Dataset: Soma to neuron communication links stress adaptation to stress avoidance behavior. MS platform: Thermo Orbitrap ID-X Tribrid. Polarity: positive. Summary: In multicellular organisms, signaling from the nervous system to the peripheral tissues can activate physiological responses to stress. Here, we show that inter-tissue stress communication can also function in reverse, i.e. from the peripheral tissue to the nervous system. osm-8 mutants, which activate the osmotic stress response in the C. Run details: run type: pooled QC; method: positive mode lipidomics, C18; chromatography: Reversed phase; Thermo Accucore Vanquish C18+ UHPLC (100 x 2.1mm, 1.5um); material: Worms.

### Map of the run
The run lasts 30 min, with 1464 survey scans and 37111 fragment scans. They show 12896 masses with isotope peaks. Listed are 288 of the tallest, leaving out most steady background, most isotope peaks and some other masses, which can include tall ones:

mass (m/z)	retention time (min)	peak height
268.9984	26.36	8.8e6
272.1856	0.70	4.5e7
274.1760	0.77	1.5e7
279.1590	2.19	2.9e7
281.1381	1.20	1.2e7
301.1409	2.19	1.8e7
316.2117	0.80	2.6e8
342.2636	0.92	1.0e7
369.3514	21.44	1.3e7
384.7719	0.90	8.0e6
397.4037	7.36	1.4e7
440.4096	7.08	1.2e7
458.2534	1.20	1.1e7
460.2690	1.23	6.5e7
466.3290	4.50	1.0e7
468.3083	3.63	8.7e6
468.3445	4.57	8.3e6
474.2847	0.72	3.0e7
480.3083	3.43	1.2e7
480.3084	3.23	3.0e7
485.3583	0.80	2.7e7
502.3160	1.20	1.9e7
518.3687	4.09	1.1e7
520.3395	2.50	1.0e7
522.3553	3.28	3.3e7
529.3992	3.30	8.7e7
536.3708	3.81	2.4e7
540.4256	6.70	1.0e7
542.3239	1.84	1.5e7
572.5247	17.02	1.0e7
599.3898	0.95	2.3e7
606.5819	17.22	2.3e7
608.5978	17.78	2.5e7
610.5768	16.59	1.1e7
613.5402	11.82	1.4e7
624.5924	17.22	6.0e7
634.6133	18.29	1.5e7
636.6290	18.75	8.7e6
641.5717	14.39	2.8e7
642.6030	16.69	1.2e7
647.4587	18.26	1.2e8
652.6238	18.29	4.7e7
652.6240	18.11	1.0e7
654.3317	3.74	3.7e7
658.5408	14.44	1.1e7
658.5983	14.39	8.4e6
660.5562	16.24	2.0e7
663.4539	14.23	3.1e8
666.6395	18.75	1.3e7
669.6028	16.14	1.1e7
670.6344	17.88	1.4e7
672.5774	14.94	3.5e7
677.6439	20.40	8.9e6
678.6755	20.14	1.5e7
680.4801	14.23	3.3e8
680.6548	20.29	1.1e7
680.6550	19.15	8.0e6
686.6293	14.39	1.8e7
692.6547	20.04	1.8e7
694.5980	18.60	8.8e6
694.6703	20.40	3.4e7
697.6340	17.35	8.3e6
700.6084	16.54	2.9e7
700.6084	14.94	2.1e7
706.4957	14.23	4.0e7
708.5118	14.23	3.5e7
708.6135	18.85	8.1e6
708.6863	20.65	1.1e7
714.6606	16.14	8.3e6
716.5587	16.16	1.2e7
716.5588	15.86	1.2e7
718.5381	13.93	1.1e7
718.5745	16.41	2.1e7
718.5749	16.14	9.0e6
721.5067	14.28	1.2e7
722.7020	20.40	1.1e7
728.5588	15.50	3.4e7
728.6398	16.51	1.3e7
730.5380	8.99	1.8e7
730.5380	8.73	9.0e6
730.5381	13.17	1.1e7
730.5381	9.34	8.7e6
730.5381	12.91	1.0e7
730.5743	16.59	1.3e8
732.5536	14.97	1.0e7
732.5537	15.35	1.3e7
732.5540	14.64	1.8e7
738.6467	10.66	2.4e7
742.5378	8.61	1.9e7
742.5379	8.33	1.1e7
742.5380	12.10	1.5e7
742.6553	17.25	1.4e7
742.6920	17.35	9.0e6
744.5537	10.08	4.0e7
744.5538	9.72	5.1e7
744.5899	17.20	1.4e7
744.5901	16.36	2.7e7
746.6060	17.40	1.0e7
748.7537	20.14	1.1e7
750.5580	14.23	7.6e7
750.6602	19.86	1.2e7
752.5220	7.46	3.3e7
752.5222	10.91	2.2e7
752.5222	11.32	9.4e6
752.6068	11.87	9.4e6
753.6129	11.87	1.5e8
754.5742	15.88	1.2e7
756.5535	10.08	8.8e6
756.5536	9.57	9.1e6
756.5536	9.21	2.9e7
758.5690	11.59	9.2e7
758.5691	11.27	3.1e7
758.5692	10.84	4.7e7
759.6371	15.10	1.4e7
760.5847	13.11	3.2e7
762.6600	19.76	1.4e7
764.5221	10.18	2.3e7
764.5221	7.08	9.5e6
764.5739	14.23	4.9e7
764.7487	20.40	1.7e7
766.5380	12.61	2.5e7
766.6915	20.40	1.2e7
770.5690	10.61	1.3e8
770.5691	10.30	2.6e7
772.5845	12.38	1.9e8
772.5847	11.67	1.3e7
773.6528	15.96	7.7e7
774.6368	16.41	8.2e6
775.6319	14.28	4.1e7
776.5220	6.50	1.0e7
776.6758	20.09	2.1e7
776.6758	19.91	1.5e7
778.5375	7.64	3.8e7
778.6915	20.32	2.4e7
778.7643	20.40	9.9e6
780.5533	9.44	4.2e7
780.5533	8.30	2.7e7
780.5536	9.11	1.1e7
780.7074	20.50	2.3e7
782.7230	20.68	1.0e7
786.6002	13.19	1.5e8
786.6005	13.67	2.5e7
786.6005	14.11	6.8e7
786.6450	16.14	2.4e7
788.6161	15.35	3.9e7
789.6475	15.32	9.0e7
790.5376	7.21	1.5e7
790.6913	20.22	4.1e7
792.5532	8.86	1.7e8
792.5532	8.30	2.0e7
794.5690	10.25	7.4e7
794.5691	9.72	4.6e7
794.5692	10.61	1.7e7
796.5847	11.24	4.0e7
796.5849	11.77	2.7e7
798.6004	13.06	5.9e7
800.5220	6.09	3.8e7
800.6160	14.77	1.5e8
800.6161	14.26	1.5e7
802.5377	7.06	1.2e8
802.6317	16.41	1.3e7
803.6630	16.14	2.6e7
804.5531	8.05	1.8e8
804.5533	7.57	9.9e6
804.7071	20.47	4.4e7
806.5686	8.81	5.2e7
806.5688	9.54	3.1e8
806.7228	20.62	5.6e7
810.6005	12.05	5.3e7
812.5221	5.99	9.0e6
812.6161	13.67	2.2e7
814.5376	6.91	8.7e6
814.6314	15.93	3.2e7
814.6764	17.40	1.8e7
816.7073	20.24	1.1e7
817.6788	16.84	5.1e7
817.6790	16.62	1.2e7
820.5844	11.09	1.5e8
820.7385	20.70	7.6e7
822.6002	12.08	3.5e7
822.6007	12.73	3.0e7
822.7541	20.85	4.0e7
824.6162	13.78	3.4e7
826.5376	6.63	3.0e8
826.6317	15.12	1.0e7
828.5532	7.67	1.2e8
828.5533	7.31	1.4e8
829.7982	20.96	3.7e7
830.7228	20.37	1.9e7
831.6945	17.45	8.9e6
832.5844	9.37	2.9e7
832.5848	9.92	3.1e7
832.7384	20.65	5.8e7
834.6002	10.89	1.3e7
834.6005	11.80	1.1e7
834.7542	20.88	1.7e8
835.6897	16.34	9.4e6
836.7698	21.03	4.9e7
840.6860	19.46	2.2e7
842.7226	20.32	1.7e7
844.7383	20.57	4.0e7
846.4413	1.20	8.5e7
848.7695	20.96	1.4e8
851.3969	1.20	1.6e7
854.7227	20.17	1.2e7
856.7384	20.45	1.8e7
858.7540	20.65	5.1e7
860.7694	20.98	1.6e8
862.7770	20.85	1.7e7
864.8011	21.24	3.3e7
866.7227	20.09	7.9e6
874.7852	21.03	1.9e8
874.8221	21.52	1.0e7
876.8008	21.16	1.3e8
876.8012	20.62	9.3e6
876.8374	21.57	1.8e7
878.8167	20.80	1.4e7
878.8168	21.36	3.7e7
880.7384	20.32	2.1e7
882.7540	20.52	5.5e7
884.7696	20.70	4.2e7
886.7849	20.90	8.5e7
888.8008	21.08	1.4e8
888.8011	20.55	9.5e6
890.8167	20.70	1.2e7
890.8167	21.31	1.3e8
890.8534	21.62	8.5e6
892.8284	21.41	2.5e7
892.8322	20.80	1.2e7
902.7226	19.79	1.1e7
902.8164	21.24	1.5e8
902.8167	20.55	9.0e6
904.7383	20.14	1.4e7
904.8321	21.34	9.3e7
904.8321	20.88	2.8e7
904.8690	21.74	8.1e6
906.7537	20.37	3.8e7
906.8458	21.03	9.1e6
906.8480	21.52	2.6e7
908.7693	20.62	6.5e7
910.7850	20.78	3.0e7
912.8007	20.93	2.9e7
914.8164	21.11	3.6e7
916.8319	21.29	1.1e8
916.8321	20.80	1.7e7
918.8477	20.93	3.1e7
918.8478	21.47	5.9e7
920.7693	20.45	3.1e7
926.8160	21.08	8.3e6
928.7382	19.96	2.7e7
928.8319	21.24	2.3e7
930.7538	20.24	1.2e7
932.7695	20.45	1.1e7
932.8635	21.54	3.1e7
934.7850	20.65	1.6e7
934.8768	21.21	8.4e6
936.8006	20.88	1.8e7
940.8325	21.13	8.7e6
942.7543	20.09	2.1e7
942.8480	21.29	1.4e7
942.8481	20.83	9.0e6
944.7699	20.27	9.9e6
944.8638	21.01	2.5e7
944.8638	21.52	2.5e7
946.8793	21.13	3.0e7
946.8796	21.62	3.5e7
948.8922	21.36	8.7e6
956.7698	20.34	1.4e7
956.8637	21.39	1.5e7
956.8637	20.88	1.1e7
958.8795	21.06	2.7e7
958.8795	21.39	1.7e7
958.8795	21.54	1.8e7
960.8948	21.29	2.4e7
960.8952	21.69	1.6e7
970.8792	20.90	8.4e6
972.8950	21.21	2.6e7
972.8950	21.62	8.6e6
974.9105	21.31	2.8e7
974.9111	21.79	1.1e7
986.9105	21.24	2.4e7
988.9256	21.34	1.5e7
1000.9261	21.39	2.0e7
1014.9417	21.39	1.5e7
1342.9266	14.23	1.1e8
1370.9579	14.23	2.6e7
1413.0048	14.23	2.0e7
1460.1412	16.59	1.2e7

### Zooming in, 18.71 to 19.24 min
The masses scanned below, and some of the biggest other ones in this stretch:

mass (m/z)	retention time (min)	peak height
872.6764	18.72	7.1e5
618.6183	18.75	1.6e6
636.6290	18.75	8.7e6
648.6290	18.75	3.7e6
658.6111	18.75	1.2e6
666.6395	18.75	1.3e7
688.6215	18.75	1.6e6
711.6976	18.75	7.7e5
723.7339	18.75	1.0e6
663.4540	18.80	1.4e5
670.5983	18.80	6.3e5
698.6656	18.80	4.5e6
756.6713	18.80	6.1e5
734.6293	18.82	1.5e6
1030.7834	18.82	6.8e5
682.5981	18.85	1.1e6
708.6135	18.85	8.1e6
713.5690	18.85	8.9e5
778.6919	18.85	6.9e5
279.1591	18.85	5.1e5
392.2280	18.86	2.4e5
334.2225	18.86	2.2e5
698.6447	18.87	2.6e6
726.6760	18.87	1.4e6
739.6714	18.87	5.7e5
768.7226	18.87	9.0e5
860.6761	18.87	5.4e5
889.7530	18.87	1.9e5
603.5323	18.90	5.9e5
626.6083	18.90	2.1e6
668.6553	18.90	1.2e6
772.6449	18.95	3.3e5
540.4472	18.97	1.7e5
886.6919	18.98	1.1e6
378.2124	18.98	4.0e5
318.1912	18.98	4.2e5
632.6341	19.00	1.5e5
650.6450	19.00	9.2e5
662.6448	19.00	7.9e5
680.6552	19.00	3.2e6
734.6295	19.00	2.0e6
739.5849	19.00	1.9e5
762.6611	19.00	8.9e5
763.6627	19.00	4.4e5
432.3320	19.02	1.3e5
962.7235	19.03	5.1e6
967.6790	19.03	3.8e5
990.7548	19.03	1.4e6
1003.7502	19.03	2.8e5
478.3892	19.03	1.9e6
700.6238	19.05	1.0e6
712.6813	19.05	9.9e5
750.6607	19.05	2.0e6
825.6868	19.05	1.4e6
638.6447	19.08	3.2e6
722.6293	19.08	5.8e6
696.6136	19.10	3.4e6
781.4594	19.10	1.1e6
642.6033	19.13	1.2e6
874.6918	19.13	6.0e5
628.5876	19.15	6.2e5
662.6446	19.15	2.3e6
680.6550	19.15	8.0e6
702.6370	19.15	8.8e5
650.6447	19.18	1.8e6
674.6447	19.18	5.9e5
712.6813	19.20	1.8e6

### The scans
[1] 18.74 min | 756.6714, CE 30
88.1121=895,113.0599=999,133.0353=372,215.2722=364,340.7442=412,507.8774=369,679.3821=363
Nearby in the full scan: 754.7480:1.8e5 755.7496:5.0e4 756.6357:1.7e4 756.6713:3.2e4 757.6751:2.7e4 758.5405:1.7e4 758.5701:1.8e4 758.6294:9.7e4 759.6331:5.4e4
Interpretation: Ion formula probably C45H90NO7+. This scan alone may not settle the call.
Assigned peaks:
  113.0599 C6H9O2+

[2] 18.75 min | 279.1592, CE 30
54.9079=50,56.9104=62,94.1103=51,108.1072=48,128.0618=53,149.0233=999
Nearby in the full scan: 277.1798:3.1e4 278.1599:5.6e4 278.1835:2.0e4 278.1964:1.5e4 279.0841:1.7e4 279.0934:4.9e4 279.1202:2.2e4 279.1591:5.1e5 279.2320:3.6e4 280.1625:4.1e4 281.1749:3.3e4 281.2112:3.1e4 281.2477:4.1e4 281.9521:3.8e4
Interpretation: Ion formula probably C16H23O4+. Class: Benzene and substituted derivatives.
Ranked candidates for C16H22O4 [M+H]+:
  Dibutyl phthalate, CCCCOC(=O)c1ccccc1C(=O)OCCCC: 0.14
  Diisobutyl phthalate, CC(C)COC(=O)c1ccccc1C(=O)OCC(C)C: 0.04
  Octyl hydrogen phthalate, CCCCCCCCOC(=O)c1ccccc1C(=O)O: 0.04
  something else: 0.78
Assigned peaks:
  149.0233 C8H5O3+

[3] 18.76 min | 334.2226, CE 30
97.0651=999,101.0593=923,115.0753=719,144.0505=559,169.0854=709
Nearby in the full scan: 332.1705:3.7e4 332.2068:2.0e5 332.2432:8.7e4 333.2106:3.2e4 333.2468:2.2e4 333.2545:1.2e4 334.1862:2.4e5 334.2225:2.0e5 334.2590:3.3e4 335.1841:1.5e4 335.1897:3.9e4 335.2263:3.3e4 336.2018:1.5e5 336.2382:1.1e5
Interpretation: Composition C16H32NO6+; not identified further. This scan alone may not settle the call. The spectrum may be mixed.
Assigned peaks:
  97.0651 C6H9O+
  101.0593 C5H9O2+
  115.0753 C6H11O2+
  169.0854 C9H13O3+

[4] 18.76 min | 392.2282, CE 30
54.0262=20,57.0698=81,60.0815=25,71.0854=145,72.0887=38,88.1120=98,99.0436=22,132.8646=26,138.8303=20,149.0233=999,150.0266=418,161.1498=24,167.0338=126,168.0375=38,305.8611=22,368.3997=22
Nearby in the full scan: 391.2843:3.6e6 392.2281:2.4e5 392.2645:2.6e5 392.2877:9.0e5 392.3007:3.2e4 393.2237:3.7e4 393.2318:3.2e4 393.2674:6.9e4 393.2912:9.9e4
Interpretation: Ion formula probably C18H34NO8+. This ion alone may not settle the call. The spectrum may be mixed.
Assigned peaks:
  57.0698 C4H9+
  71.0854 C5H11+
  88.1120 C5H14N+
  149.0233 C8H5O3+
  167.0338 C8H7O4+

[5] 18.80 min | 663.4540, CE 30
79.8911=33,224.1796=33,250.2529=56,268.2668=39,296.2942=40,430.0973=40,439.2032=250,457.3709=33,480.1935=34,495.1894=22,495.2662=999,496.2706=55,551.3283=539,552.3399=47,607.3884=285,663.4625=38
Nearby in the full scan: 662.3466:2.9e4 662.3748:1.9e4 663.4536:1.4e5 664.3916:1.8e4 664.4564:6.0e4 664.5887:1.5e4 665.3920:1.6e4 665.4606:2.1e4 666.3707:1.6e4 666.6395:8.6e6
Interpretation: Likely Tris(2,4-di-tert-butylphenyl)phosphate, CC(C)(C)c1ccc(OP(=O)(Oc2ccc(C(C)(C)C)cc2C(C)(C)C)Oc2ccc(C(C)(C)C)cc2C(C)(C)C)c(C(C)(C)C)c1 (C42H63O4P, [M+H]+). Class: Organic phosphoric acids and derivatives.
Ranked candidates for C42H63O4P [M+H]+:
  Tris(2,4-di-tert-butylphenyl)phosphate, CC(C)(C)c1ccc(OP(=O)(Oc2ccc(C(C)(C)C)cc2C(C)(C)C)Oc2ccc(C(C)(C)C)cc2C(C)(C)C)c(C(C)(C)C)c1: 0.80
  something else: 0.20
Assigned peaks:
  439.2032 C26H32O4P+
  495.2662 C30H40O4P+
  551.3283 C34H48O4P+
  607.3884 C38H56O4P+

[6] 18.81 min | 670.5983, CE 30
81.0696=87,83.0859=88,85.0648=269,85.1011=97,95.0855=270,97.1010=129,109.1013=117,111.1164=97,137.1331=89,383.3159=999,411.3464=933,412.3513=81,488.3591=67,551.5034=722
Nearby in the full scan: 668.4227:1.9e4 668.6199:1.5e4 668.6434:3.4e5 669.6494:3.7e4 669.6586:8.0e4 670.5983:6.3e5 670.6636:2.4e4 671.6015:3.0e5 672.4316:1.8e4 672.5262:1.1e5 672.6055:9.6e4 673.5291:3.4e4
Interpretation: Ion formula probably C40H80NO6+.
Assigned peaks:
  81.0696 C6H9+
  83.0859 C6H11+
  85.0648 C5H9O+
  85.1011 C6H13+
  95.0855 C7H11+
  97.1010 C7H13+
  109.1013 C8H13+
  111.1164 C8H15+
  137.1331 C10H17+
  383.3159 C23H43O4+
  411.3464 C25H47O4+
  551.5034 C35H67O4+

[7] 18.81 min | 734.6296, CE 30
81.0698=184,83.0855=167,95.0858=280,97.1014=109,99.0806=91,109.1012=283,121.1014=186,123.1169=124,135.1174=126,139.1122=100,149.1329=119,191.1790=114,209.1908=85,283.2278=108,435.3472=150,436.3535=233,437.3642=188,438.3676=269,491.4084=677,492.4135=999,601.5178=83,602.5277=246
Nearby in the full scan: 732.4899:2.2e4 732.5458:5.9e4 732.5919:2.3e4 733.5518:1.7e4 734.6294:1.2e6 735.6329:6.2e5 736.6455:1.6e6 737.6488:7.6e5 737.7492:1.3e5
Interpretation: Composition C45H84NO6+; not identified further. Class: Glycerolipids.
Assigned peaks:
  81.0698 C6H9+
  83.0855 C6H11+
  95.0858 C7H11+
  97.1014 C7H13+
  99.0806 C6H11O+
  109.1012 C8H13+
  121.1014 C9H13+
  123.1169 C9H15+
  135.1174 C10H15+
  139.1122 C9H15O+
  149.1329 C11H17+
  191.1790 C14H23+
  435.3472 C27H47O4+
  436.3535 C27H48O4+•
  491.4084 C31H55O4+
  601.5178 C39H69O4+
  602.5277 C42H68NO+

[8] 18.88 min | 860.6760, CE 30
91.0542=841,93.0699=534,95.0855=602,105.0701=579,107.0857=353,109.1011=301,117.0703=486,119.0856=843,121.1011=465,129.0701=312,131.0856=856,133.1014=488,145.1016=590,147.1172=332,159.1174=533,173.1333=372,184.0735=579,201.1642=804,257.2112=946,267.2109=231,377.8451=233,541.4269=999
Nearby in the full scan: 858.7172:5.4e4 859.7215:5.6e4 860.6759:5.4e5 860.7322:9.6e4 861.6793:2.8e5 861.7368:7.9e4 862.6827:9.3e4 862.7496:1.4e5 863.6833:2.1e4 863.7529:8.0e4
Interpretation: Precursor ion composition C55H90NO6+; no structure assigned.
Assigned peaks:
  91.0542 C7H7+
  93.0699 C7H9+
  95.0855 C7H11+
  105.0701 C8H9+
  107.0857 C8H11+
  109.1011 C8H13+
  117.0703 C9H9+
  119.0856 C9H11+
  121.1011 C9H13+
  129.0701 C10H9+
  131.0856 C10H11+
  133.1014 C10H13+
  145.1016 C11H13+
  147.1172 C11H15+
  159.1174 C12H15+
  201.1642 C15H21+
  257.2112 C15H29O3+
  267.2109 C20H27+
  541.4269 C38H55NO+•

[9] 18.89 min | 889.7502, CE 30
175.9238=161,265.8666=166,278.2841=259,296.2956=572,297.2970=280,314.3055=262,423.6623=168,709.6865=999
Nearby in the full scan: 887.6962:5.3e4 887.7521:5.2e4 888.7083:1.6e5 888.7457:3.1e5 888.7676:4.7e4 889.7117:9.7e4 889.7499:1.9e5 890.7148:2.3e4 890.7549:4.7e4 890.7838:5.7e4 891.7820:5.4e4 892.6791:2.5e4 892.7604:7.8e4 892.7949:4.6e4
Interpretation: Probably HexCer 45:0;O4, C51H101NO10, as [M+H]+. The selected precursor is its M+1 isotope peak.

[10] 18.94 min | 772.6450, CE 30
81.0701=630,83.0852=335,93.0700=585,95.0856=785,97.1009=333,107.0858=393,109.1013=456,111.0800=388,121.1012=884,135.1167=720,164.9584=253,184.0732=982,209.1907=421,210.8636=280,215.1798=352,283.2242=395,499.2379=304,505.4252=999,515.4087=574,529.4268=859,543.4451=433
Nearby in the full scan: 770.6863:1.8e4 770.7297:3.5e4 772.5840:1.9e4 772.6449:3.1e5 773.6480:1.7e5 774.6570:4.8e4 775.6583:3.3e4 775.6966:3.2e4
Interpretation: [M+NH4]+ of TG 45:5, C48H82O6 (rule-based lipid annotation).
Assigned peaks:
  81.0701 C6H9+
  83.0852 C6H11+
  93.0700 C7H9+
  95.0856 C7H11+
  97.1009 C7H13+
  107.0858 C8H11+
  109.1013 C8H13+
  111.0800 C7H11O+
  121.1012 C9H13+
  135.1167 C10H15+
  215.1798 C16H23+
  505.4252 C32H57O4+
  515.4087 C33H55O4+

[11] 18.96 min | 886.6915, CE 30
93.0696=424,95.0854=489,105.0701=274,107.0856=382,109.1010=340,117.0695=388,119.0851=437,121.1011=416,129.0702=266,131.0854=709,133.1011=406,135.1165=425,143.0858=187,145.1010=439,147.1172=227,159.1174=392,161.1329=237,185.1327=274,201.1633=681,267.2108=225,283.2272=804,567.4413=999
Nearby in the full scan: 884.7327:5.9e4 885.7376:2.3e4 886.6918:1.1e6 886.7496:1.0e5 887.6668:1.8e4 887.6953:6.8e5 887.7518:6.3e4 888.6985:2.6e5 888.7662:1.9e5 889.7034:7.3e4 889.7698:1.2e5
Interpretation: Ion formula probably C57H92NO6+.
Assigned peaks:
  93.0696 C7H9+
  95.0854 C7H11+
  105.0701 C8H9+
  107.0856 C8H11+
  109.1010 C8H13+
  117.0695 C9H9+
  119.0851 C9H11+
  121.1011 C9H13+
  129.0702 C10H9+
  131.0854 C10H11+
  133.1011 C10H13+
  135.1165 C10H15+
  143.0858 C11H11+
  145.1010 C11H13+
  147.1172 C11H15+
  159.1174 C12H15+
  161.1329 C12H17+
  185.1327 C14H17+
  201.1633 C15H21+
  267.2108 C20H27+
  283.2272 C17H31O3+
  567.4413 C37H59O4+

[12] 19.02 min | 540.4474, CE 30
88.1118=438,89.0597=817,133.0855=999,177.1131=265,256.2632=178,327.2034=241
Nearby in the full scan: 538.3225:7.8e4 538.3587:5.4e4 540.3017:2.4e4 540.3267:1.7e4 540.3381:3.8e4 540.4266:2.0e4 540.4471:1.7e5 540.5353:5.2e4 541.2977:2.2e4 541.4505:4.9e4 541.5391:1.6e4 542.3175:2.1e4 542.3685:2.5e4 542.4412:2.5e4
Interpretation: Composition C28H62NO8+; not identified further. Class: Organooxygen compounds.
Assigned peaks:
  256.2632 C16H34NO+

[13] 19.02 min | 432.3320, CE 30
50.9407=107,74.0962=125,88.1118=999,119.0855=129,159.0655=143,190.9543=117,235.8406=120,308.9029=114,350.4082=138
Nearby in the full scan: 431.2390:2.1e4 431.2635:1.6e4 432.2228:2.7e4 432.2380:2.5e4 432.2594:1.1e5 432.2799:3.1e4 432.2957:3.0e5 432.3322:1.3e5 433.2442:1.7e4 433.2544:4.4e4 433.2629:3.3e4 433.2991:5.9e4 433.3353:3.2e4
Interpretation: Ion formula probably C23H46NO6+. This spectrum alone may not be enough to confirm it. The spectrum may be mixed.
Assigned peaks:
  119.0855 C9H11+
  159.0655 C7H11O4+

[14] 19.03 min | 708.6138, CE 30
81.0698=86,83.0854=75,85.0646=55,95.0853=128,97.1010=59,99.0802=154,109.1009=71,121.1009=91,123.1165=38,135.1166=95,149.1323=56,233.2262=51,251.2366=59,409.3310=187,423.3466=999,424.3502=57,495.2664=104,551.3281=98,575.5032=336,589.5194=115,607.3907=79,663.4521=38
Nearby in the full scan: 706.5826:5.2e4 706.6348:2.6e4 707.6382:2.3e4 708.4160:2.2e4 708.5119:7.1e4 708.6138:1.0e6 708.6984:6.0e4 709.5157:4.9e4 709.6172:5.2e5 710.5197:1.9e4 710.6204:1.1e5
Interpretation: Lipid: TG 40:2 (C43H78O6, [M+NH4]+).
Assigned peaks:
  81.0698 C6H9+
  83.0854 C6H11+
  85.0646 C5H9O+
  95.0853 C7H11+
  97.1010 C7H13+
  99.0802 C6H11O+
  109.1009 C8H13+
  121.1009 C9H13+
  135.1166 C10H15+
  149.1323 C11H17+
  233.2262 C17H29+
  251.2366 C17H31O+
  409.3310 C25H45O4+
  423.3466 C26H47O4+
  575.5032 C37H67O4+
  589.5194 C38H69O4+

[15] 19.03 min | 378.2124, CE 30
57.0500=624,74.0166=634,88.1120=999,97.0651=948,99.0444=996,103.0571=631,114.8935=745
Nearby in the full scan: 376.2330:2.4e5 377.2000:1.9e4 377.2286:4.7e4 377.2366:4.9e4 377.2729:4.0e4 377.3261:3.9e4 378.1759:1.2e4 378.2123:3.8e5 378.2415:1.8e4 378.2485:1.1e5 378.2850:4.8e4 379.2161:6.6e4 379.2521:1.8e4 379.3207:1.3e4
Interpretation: Composition C17H32NO8+; not identified further. This scan alone may not settle the call.
Assigned peaks:
  97.0651 C6H9O+
  99.0444 C5H7O2+

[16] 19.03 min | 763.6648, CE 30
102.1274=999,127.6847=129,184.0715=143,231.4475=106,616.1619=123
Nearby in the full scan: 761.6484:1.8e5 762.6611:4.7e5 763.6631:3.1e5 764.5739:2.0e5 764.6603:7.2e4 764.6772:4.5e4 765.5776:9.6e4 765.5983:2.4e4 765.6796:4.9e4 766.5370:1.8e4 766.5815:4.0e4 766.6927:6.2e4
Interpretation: Ion formula probably C47H88NO6+. The selected precursor is its M+1 isotope peak.

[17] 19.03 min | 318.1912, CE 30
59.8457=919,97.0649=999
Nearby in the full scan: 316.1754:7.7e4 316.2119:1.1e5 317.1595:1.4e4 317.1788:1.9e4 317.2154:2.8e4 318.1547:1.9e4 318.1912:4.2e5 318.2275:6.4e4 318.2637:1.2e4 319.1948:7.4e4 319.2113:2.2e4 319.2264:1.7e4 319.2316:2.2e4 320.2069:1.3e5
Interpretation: Ion formula probably C15H28NO6+. This scan alone may not settle the call.
Assigned peaks:
  97.0649 C6H9O+

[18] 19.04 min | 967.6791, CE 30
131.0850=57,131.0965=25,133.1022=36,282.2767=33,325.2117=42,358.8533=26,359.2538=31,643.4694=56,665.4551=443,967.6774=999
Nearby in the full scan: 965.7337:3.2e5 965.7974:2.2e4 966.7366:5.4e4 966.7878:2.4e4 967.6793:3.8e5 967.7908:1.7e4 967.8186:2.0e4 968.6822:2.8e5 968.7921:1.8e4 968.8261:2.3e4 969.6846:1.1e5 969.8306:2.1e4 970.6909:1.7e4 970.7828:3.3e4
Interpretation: Ion formula probably C63H92NaO6+.
Assigned peaks:
  131.0850 C10H11+
  665.4551 C45H61O4+
  967.6774 precursor

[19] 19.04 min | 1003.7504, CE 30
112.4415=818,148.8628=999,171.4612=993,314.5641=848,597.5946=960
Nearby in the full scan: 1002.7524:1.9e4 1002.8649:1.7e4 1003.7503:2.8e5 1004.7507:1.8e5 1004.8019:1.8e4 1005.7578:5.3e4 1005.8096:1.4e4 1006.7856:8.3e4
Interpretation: Ion formula probably C65H99N2O6+. This ion alone may not settle the call. Much of the strong signal is not assigned to this ion.

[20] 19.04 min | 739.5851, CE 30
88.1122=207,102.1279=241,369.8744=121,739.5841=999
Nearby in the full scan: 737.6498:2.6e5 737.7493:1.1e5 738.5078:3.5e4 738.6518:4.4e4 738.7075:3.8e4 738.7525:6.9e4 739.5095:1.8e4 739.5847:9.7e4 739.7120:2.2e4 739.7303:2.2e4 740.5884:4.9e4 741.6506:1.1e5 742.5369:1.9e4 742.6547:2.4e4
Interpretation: Composition C45H80NaO6+; not identified further. This ion alone may not settle the call.

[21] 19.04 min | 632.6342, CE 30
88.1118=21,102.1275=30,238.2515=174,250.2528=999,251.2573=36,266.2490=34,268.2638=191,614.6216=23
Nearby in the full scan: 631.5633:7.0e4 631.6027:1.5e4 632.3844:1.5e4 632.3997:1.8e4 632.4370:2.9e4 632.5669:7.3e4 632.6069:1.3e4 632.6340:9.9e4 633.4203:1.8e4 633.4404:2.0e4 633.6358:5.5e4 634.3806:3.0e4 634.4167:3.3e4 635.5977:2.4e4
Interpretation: Likely formula C42H83NO3 ([M+H-H2O]+, ion C42H82NO2+). Class: Sphingolipids.
Assigned peaks:
  250.2528 C17H32N+
  268.2638 C17H34NO+

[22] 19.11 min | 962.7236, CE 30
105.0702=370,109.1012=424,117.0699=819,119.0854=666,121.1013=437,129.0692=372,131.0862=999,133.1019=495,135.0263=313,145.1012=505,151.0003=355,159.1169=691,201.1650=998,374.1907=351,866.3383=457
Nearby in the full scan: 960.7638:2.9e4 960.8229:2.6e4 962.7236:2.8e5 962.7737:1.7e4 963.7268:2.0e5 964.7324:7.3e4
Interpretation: Composition C63H96NO6+; not identified further. Class: Glycerolipids.
Assigned peaks:
  105.0702 C8H9+
  109.1012 C8H13+
  117.0699 C9H9+
  119.0854 C9H11+
  121.1013 C9H13+
  129.0692 C10H9+
  131.0862 C10H11+
  133.1019 C10H13+
  145.1012 C11H13+
  159.1169 C12H15+
  374.1907 C28H24N+

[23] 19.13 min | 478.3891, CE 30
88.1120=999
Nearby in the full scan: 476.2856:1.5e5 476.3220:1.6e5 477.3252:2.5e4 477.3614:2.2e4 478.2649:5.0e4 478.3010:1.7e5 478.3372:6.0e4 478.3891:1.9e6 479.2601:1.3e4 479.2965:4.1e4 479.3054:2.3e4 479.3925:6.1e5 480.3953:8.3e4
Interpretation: Composition C29H52NO4+; not identified further.
Assigned peaks:
  88.1120 C5H14N+

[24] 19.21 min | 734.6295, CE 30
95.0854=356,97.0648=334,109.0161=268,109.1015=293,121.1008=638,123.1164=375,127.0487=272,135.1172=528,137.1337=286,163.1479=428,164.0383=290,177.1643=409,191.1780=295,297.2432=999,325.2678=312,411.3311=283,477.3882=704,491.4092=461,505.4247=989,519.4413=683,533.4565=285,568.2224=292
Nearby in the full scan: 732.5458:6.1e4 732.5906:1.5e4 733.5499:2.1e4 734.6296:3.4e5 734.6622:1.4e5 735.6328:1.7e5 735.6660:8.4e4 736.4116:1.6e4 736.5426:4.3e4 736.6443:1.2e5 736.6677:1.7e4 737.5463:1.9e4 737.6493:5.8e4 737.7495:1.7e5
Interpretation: Composition C45H84NO6+; not identified further. Class: Glycerolipids.
Assigned peaks:
  95.0854 C7H11+
  97.0648 C6H9O+
  109.1015 C8H13+
  121.1008 C9H13+
  123.1164 C9H15+
  135.1172 C10H15+
  163.1479 C12H19+
  177.1643 C13H21+
  491.4092 C31H55O4+
  505.4247 C32H57O4+
  519.4413 C33H59O4+
  533.4565 C34H61O4+

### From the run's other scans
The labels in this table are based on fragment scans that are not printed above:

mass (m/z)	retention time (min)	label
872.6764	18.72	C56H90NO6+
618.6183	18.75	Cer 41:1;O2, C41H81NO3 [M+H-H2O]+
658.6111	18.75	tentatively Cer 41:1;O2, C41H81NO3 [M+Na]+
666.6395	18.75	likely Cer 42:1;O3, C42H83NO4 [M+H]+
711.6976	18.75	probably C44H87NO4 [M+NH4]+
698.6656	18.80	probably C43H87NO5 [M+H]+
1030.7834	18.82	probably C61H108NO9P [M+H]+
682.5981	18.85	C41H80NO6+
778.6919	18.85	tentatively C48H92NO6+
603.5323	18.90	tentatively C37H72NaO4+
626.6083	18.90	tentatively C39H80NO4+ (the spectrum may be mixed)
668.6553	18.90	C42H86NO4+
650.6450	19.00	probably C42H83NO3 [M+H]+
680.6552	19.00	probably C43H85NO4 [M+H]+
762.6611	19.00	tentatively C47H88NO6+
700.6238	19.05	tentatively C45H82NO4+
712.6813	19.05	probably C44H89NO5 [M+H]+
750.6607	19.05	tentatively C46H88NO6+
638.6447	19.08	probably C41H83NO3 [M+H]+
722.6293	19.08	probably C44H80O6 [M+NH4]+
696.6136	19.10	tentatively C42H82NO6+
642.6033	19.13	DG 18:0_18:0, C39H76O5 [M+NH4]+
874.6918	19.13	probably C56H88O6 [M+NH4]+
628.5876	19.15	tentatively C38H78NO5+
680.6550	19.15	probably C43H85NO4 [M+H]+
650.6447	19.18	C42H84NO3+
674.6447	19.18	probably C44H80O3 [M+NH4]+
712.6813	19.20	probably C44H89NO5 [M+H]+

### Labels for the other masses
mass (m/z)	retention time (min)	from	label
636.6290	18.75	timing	probably [M+H]+ of the molecule that gives 618.6183 (Cer 41:1;O2)
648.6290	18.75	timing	probably [M+H-H2O]+ of the molecule that gives 666.6395 (likely Cer 42:1;O3)
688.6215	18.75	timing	probably [M+Na]+ of the molecule that gives 666.6395 (likely Cer 42:1;O3)
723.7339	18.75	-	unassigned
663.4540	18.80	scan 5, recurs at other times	likely Tris(2,4-di-tert-butylphenyl)phosphate, C42H63O4P [M+H]+, usually a lab contaminant (perhaps background, or a peak's tail)
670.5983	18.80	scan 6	tentatively C40H80NO6+
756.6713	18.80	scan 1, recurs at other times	tentatively C45H90NO7+ (perhaps background, or a peak's tail)
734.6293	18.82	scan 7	C45H84NO6+
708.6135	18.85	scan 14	TG 40:2, C43H78O6 [M+NH4]+
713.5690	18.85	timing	probably [M+Na]+ of the molecule that gives 708.6135 (TG 40:2)
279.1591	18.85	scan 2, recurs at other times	tentatively C16H23O4+ (perhaps background, or a peak's tail)
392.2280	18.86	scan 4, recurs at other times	tentatively C18H34NO8+ (the spectrum may be mixed) (perhaps background, or a peak's tail)
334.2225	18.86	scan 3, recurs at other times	probably C16H32NO6+ (the spectrum may be mixed) (perhaps background, or a peak's tail)
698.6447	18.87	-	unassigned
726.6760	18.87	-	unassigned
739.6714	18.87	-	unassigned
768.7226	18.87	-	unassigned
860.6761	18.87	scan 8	C55H90NO6+
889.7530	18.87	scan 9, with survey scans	probably an isotope peak of 888.7471
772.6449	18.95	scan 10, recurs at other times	TG 45:5, C48H82O6 [M+NH4]+ (perhaps background, or a peak's tail)
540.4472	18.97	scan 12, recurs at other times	C28H62NO8+ (perhaps background, or a peak's tail)
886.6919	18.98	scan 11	tentatively C57H92NO6+
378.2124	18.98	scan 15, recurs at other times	probably C17H32NO8+ (perhaps background, or a peak's tail)
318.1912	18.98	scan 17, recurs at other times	tentatively C15H28NO6+ (perhaps background, or a peak's tail)
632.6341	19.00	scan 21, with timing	probably [M+H-H2O]+ of the molecule that gives 650.6450 (C42H83NO3)
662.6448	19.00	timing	probably [M+H-H2O]+ of the molecule that gives 680.6552 (C43H85NO4)
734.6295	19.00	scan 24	C45H84NO6+
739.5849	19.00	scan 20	probably C45H80NaO6+
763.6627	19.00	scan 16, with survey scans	probably an isotope peak of 762.6611
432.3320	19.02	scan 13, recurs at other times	tentatively C23H46NO6+ (the spectrum may be mixed) (perhaps background, or a peak's tail)
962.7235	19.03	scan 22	C63H96NO6+
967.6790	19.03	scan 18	tentatively C63H92NaO6+
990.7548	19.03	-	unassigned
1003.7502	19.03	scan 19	tentatively C65H99N2O6+ (the spectrum may be mixed)
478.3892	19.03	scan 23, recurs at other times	C29H52NO4+ (perhaps background, or a peak's tail)
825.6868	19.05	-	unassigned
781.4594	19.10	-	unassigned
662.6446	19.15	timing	probably [M+H-H2O]+ of the molecule that gives 680.6550 (C43H85NO4)
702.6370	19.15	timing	probably [M+Na]+ of the molecule that gives 680.6550 (C43H85NO4)

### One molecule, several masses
- At 18.75 min, 3 masses probably come from one molecule, likely Cer 42:1;O3 (C42H83NO4): 666.6395 [M+H]+, 688.6215 [M+Na]+ and 648.6290 [M+H-H2O]+.
- At 18.75 min, 2 masses probably come from one molecule, Cer 41:1;O2 (C41H81NO3): 618.6183 [M+H-H2O]+ and 636.6290 [M+H]+.
- At 18.85 min, 2 masses probably come from one molecule, TG 40:2 (C43H78O6): 708.6135 [M+NH4]+ and 713.5690 [M+Na]+.
- At 19.00 min, 2 masses probably come from one molecule, C43H85NO4: 680.6552 [M+H]+ and 662.6448 [M+H-H2O]+.
- At 19.00 min, 2 masses probably come from one molecule, C42H83NO3: 650.6450 [M+H]+ and 632.6341 [M+H-H2O]+.
- At 19.15 min, 3 masses probably come from one molecule, C43H85NO4: 680.6550 [M+H]+, 702.6370 [M+Na]+ and 662.6446 [M+H-H2O]+.